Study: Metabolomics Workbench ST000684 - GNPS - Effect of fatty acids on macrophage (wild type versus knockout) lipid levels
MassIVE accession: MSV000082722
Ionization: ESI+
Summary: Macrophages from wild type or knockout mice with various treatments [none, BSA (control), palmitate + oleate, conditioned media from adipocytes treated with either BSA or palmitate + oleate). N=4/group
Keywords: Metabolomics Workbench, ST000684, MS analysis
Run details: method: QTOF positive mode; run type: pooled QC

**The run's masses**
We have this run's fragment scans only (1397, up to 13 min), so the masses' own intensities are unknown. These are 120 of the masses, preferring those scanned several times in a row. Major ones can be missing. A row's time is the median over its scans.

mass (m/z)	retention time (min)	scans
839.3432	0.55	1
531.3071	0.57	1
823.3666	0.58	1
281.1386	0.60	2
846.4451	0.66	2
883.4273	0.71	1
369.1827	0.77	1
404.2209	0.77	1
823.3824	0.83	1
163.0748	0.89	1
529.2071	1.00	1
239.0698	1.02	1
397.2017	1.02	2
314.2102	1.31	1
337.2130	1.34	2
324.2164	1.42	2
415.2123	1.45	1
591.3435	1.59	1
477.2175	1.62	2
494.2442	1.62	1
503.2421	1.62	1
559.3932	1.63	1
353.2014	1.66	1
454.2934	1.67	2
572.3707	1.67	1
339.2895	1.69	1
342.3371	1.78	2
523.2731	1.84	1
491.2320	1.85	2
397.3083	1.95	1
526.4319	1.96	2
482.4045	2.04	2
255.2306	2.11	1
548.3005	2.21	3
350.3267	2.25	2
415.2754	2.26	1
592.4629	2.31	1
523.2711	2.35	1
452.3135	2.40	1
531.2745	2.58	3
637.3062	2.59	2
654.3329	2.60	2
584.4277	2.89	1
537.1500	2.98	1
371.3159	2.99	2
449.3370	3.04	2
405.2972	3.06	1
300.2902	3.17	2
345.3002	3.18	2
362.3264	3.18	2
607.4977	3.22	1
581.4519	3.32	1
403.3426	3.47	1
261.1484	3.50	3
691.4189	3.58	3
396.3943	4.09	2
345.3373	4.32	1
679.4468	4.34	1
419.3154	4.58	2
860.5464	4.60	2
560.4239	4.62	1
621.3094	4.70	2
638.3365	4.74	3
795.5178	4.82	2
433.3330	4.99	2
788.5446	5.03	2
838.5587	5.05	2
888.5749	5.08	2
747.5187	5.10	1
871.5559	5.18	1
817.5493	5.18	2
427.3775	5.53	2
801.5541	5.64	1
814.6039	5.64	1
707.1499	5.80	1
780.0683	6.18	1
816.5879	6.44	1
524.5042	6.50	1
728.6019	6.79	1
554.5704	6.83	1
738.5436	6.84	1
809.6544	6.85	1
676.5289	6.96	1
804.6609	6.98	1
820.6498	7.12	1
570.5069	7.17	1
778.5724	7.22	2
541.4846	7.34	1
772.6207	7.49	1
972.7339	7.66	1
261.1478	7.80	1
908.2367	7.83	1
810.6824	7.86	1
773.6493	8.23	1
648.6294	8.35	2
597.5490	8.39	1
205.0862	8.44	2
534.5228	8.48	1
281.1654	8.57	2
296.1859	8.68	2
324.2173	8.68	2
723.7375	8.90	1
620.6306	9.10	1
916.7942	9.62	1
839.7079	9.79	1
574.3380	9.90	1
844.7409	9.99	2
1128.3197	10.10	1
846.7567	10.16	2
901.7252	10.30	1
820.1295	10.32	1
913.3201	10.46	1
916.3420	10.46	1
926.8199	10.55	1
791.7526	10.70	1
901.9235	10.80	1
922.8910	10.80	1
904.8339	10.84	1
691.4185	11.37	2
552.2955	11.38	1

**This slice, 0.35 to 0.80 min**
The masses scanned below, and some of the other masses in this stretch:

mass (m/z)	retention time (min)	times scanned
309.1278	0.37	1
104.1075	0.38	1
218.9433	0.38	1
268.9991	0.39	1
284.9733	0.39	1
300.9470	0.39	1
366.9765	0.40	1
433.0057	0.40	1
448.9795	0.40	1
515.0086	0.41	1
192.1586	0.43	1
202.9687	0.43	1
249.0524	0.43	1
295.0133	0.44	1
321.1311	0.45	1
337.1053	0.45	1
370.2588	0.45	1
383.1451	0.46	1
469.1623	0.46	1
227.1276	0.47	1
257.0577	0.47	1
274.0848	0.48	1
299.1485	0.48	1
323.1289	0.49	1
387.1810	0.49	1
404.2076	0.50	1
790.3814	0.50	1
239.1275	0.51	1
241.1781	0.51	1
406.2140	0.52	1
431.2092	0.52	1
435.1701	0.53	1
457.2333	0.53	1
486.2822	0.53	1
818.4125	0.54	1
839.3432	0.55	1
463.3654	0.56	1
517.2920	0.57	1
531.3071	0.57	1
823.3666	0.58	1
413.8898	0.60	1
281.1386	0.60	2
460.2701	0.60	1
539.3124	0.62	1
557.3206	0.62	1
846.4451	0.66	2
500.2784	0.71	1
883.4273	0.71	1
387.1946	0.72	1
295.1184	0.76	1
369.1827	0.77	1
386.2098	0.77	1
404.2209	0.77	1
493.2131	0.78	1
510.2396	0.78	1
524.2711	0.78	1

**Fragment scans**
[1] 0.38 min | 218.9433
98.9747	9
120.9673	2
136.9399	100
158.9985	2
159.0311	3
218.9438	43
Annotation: Reads as inorganic or metal-containing ion. Estimated probability 0.80.

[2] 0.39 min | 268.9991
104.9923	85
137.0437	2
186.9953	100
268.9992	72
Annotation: Likely salt cluster ion: C6H9O6Na4+. Estimated probability 0.97.

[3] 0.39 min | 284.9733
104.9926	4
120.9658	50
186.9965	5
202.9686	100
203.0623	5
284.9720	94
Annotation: Reads as inorganic or metal-containing ion. Estimated probability 0.80.

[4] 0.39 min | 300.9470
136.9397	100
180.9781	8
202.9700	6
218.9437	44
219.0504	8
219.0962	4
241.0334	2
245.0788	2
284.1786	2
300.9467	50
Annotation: Reads as inorganic or metal-containing ion. Estimated probability 0.80.

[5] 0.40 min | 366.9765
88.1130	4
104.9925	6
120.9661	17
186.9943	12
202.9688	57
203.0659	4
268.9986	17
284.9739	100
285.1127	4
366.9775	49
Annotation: Reads as inorganic or metal-containing ion. Estimated probability 0.80.

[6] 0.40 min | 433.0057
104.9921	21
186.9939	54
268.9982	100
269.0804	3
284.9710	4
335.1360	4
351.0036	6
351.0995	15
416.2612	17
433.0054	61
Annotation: Likely salt cluster ion: C10H15O10Na6+. Estimated probability 0.83.

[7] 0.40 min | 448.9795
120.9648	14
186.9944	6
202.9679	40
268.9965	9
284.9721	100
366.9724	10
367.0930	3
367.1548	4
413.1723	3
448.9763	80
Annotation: Reads as inorganic or metal-containing ion. Estimated probability 0.80.

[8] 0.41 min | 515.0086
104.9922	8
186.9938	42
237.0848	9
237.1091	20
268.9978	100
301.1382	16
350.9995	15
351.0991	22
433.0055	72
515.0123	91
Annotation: Likely salt cluster ion: C12H18O12Na7+. Estimated probability 0.92.

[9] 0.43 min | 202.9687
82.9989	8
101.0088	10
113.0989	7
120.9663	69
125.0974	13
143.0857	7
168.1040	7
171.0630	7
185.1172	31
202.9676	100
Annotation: Likely salt cluster ion: C4H6O4Na2K+. A better scan would help confirm this. Estimated probability 0.95.

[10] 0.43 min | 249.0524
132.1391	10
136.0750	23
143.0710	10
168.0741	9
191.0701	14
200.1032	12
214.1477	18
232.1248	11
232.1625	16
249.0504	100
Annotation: By mass alone: 143.0710 C7H11O3+.

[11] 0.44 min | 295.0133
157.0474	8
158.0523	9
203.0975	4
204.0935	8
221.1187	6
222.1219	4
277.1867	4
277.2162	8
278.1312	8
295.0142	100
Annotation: Unassigned.

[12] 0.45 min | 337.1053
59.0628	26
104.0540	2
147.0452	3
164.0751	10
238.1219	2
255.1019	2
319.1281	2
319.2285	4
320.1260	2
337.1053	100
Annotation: Tentative composition C18H18NaO5+. This ion alone may not settle the call.

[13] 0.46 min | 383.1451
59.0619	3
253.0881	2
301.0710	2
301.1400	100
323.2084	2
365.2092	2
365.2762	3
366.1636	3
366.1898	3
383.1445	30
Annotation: Formula candidates: C17H23N2O8+ 0.14.

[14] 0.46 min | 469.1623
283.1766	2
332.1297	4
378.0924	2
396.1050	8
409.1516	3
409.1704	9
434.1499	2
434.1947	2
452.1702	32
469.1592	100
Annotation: Tentative composition C24H30KO7+. This ion alone may not settle the call.

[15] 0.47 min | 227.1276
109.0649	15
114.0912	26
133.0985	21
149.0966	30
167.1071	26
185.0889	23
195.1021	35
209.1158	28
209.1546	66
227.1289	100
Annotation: Tentative composition C12H19O4+.

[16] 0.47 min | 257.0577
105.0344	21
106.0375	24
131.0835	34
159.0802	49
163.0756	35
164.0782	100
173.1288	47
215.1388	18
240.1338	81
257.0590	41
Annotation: Losses from the precursor: H3PO4 to 159.0802.

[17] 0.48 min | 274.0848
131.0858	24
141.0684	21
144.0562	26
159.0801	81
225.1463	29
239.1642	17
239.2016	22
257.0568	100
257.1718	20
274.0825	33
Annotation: Formula candidates: C11H17NO5P+ 0.51. If C11H17NO5P+: peaks explained: 257.0568 C11H14O5P+, 131.0858 C10H11+.

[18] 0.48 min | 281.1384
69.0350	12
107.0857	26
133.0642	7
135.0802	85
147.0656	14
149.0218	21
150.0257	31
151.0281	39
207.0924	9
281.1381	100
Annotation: Likely formula C15H20O5 ([M+H]+, ion C15H21O5+). Estimated probability 0.75.
Peak formulas, by exact mass: 107.0857: C8H11+ | 133.0642: C9H9O+ | 135.0802: C9H11O+ | 147.0656: C6H11O4+ | 281.1381: precursor

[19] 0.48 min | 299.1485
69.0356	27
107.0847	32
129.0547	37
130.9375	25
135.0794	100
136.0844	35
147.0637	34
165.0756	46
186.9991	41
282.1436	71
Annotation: Tentative composition C15H23O6+. This ion alone may not settle the call.

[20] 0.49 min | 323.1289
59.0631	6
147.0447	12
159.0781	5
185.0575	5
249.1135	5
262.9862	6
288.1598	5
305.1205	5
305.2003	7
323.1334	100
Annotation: Not annotated.

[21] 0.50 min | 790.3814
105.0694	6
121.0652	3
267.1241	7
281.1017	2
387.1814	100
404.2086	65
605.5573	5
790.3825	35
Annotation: Likely formula C22H26O6 ([2M+NH4]+, ion C44H56NO12+). This ion alone may not settle the call. Estimated probability 0.79.
Peak formulas, by exact mass: 105.0694: C8H9+ | 267.1241: C14H19O5+ | 387.1814: C22H27O6+ | 404.2086: C22H30NO6+ | 790.3825: precursor

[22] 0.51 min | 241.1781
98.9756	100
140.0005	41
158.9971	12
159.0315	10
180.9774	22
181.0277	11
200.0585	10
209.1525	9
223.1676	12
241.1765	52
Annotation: Losses from the precursor: H2O to 223.1676.

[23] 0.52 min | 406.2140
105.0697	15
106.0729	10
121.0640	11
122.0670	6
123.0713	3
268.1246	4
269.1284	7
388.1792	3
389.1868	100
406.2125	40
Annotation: Tentative composition C22H30NO6+. The selected precursor is its M+2 isotope peak.

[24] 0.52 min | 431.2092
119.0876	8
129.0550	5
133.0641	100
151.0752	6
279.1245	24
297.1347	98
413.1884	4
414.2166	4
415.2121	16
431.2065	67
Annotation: Likely formula C24H30O7 ([M+H]+, ion C24H31O7+). Estimated probability 0.97.
Peak formulas, by exact mass: 129.0550: C6H9O3+ | 133.0641: C9H9O+ | 151.0752: C9H11O2+ | 279.1245: C15H19O5+ | 297.1347: C15H21O6+ | 431.2065: precursor

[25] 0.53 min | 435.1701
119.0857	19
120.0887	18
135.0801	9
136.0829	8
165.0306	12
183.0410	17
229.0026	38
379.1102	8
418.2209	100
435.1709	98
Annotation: Tentative composition C19H33O7P2+.

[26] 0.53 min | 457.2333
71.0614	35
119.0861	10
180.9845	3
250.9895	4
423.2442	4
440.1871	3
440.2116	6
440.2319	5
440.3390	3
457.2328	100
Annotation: Losses from the precursor: H2S to 423.2442. By mass alone: 119.0861 C9H11+, 71.0614 C3H7N2+.

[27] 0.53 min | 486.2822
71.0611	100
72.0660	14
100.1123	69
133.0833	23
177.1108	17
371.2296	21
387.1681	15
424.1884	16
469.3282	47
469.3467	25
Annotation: By mass alone: 100.1123 C6H14N+, 71.0611 C3H7N2+.

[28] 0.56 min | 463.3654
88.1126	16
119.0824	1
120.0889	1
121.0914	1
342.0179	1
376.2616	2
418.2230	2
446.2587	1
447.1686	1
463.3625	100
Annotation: Formula candidates: C26H47N4O3+ 0.11. By mass alone: 88.1126 C5H14N+.

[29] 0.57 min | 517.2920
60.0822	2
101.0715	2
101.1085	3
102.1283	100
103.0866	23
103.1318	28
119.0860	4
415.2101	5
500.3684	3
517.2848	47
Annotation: By mass alone: 103.0866 C4H11N2O+, 102.1283 C6H16N+.

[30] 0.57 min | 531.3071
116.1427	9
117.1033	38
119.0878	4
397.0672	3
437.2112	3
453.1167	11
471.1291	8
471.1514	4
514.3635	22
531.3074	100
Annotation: By mass alone: 117.1033 C5H13N2O+, 116.1427 C7H18N+.

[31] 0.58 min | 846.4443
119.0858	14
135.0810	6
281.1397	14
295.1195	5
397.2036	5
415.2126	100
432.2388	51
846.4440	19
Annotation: By mass alone: 135.0810 C9H11O+, 119.0858 C9H11+.

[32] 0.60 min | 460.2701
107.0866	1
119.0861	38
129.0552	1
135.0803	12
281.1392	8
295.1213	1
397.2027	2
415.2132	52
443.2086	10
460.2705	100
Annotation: Tentative composition C26H38NO6+. Estimated probability 0.59.
Peak formulas, by exact mass: 119.0861: C9H11+ | 135.0803: C9H11O+ | 281.1392: C15H21O5+ | 415.2132: C24H31O6+ | 460.2705: precursor

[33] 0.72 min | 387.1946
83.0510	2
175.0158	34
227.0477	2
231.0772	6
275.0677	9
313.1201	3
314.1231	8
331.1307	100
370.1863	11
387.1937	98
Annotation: Formula candidates: C19H32O6P+ 0.10. Losses from the precursor: C4H8 to 331.1307.

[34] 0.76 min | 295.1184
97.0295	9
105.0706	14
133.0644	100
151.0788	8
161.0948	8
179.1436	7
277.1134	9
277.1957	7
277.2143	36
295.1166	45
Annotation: Losses from the precursor: C6H10O5 to 133.0644. By mass alone: 105.0706 C8H9+, 97.0295 C5H5O2+.

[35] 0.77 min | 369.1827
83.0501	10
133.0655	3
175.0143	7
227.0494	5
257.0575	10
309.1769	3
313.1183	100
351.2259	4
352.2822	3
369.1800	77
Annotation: Tentative composition C21H25N2O4+. Estimated probability 0.73.
Peak formulas, by exact mass: 83.0501: C5H7O+ | 257.0575: C13H9N2O4+ | 313.1183: C17H17N2O4+ | 369.1800: precursor

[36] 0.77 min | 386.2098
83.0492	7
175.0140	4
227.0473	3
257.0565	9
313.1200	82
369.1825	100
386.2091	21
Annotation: Tentative composition C19H33NO5P+. Estimated probability 0.57.
Peak formulas, by exact mass: 83.0492: C5H7O+ | 257.0565: C11H14O5P+ | 313.1200: C15H22O5P+ | 369.1825: C19H30O5P+ | 386.2091: precursor

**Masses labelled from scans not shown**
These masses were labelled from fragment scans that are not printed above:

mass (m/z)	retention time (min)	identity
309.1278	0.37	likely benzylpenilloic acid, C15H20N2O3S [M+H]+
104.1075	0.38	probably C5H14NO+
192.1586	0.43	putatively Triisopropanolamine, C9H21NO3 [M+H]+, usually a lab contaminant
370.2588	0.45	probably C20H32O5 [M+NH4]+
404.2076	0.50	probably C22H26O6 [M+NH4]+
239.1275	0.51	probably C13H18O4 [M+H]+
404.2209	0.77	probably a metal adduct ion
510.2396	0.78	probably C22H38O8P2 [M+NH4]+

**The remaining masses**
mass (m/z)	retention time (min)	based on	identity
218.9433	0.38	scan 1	probably an inorganic or metal-containing ion
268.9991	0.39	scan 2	probably a salt cluster ion
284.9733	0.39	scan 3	probably an inorganic or metal-containing ion
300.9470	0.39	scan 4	probably an inorganic or metal-containing ion
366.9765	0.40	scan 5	probably an inorganic or metal-containing ion
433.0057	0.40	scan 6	probably a salt cluster ion
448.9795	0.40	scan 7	probably an inorganic or metal-containing ion
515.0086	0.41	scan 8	probably a salt cluster ion
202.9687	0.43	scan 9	probably a salt cluster ion
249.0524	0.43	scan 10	unknown
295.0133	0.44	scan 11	unknown
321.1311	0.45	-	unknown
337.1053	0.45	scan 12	tentatively C18H18NaO5+
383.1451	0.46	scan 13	unknown
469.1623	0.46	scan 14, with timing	probably [M+K]+ of the molecule that gives 431.2092 (C24H30O7)
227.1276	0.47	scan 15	tentatively C12H19O4+
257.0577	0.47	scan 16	unknown
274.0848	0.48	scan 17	unknown
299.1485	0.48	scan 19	tentatively C15H23O6+
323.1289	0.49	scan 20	unknown
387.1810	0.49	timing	probably [M+H]+ of the molecule that gives 404.2076 (C22H26O6)
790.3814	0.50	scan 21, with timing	probably [2M+NH4]+ of the molecule that gives 404.2076 (C22H26O6)
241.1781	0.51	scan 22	unknown
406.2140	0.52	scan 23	perhaps an isotope peak of C22H30NO6+
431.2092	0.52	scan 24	probably C24H30O7 [M+H]+
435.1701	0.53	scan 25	tentatively C19H33O7P2+
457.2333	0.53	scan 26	unknown
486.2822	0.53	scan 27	unknown
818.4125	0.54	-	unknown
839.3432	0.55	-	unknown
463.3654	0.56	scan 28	unknown
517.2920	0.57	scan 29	unknown
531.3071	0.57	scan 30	unknown
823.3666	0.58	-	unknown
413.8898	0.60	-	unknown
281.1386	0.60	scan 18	probably C15H20O5 [M+H]+
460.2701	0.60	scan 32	tentatively C26H38NO6+
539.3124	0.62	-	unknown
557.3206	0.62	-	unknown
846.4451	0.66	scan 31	unknown
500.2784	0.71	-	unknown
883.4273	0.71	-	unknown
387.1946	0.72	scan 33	unknown
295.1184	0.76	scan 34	unknown
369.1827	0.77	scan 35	tentatively C21H25N2O4+
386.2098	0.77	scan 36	tentatively C19H33NO5P+
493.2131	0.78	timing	probably [M+H]+ of the molecule that gives 510.2396 (C22H38O8P2)
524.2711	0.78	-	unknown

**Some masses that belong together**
- At 0.50 min, 3 masses probably come from one molecule, C22H26O6: 404.2076 [M+NH4]+, 387.1810 [M+H]+ and 790.3814 [2M+NH4]+.
- At 0.52 min, 2 masses probably come from one molecule, C24H30O7: 431.2092 [M+H]+ and 469.1623 [M+K]+.
- At 0.78 min, 2 masses probably come from one molecule, C22H38O8P2: 510.2396 [M+NH4]+ and 493.2131 [M+H]+.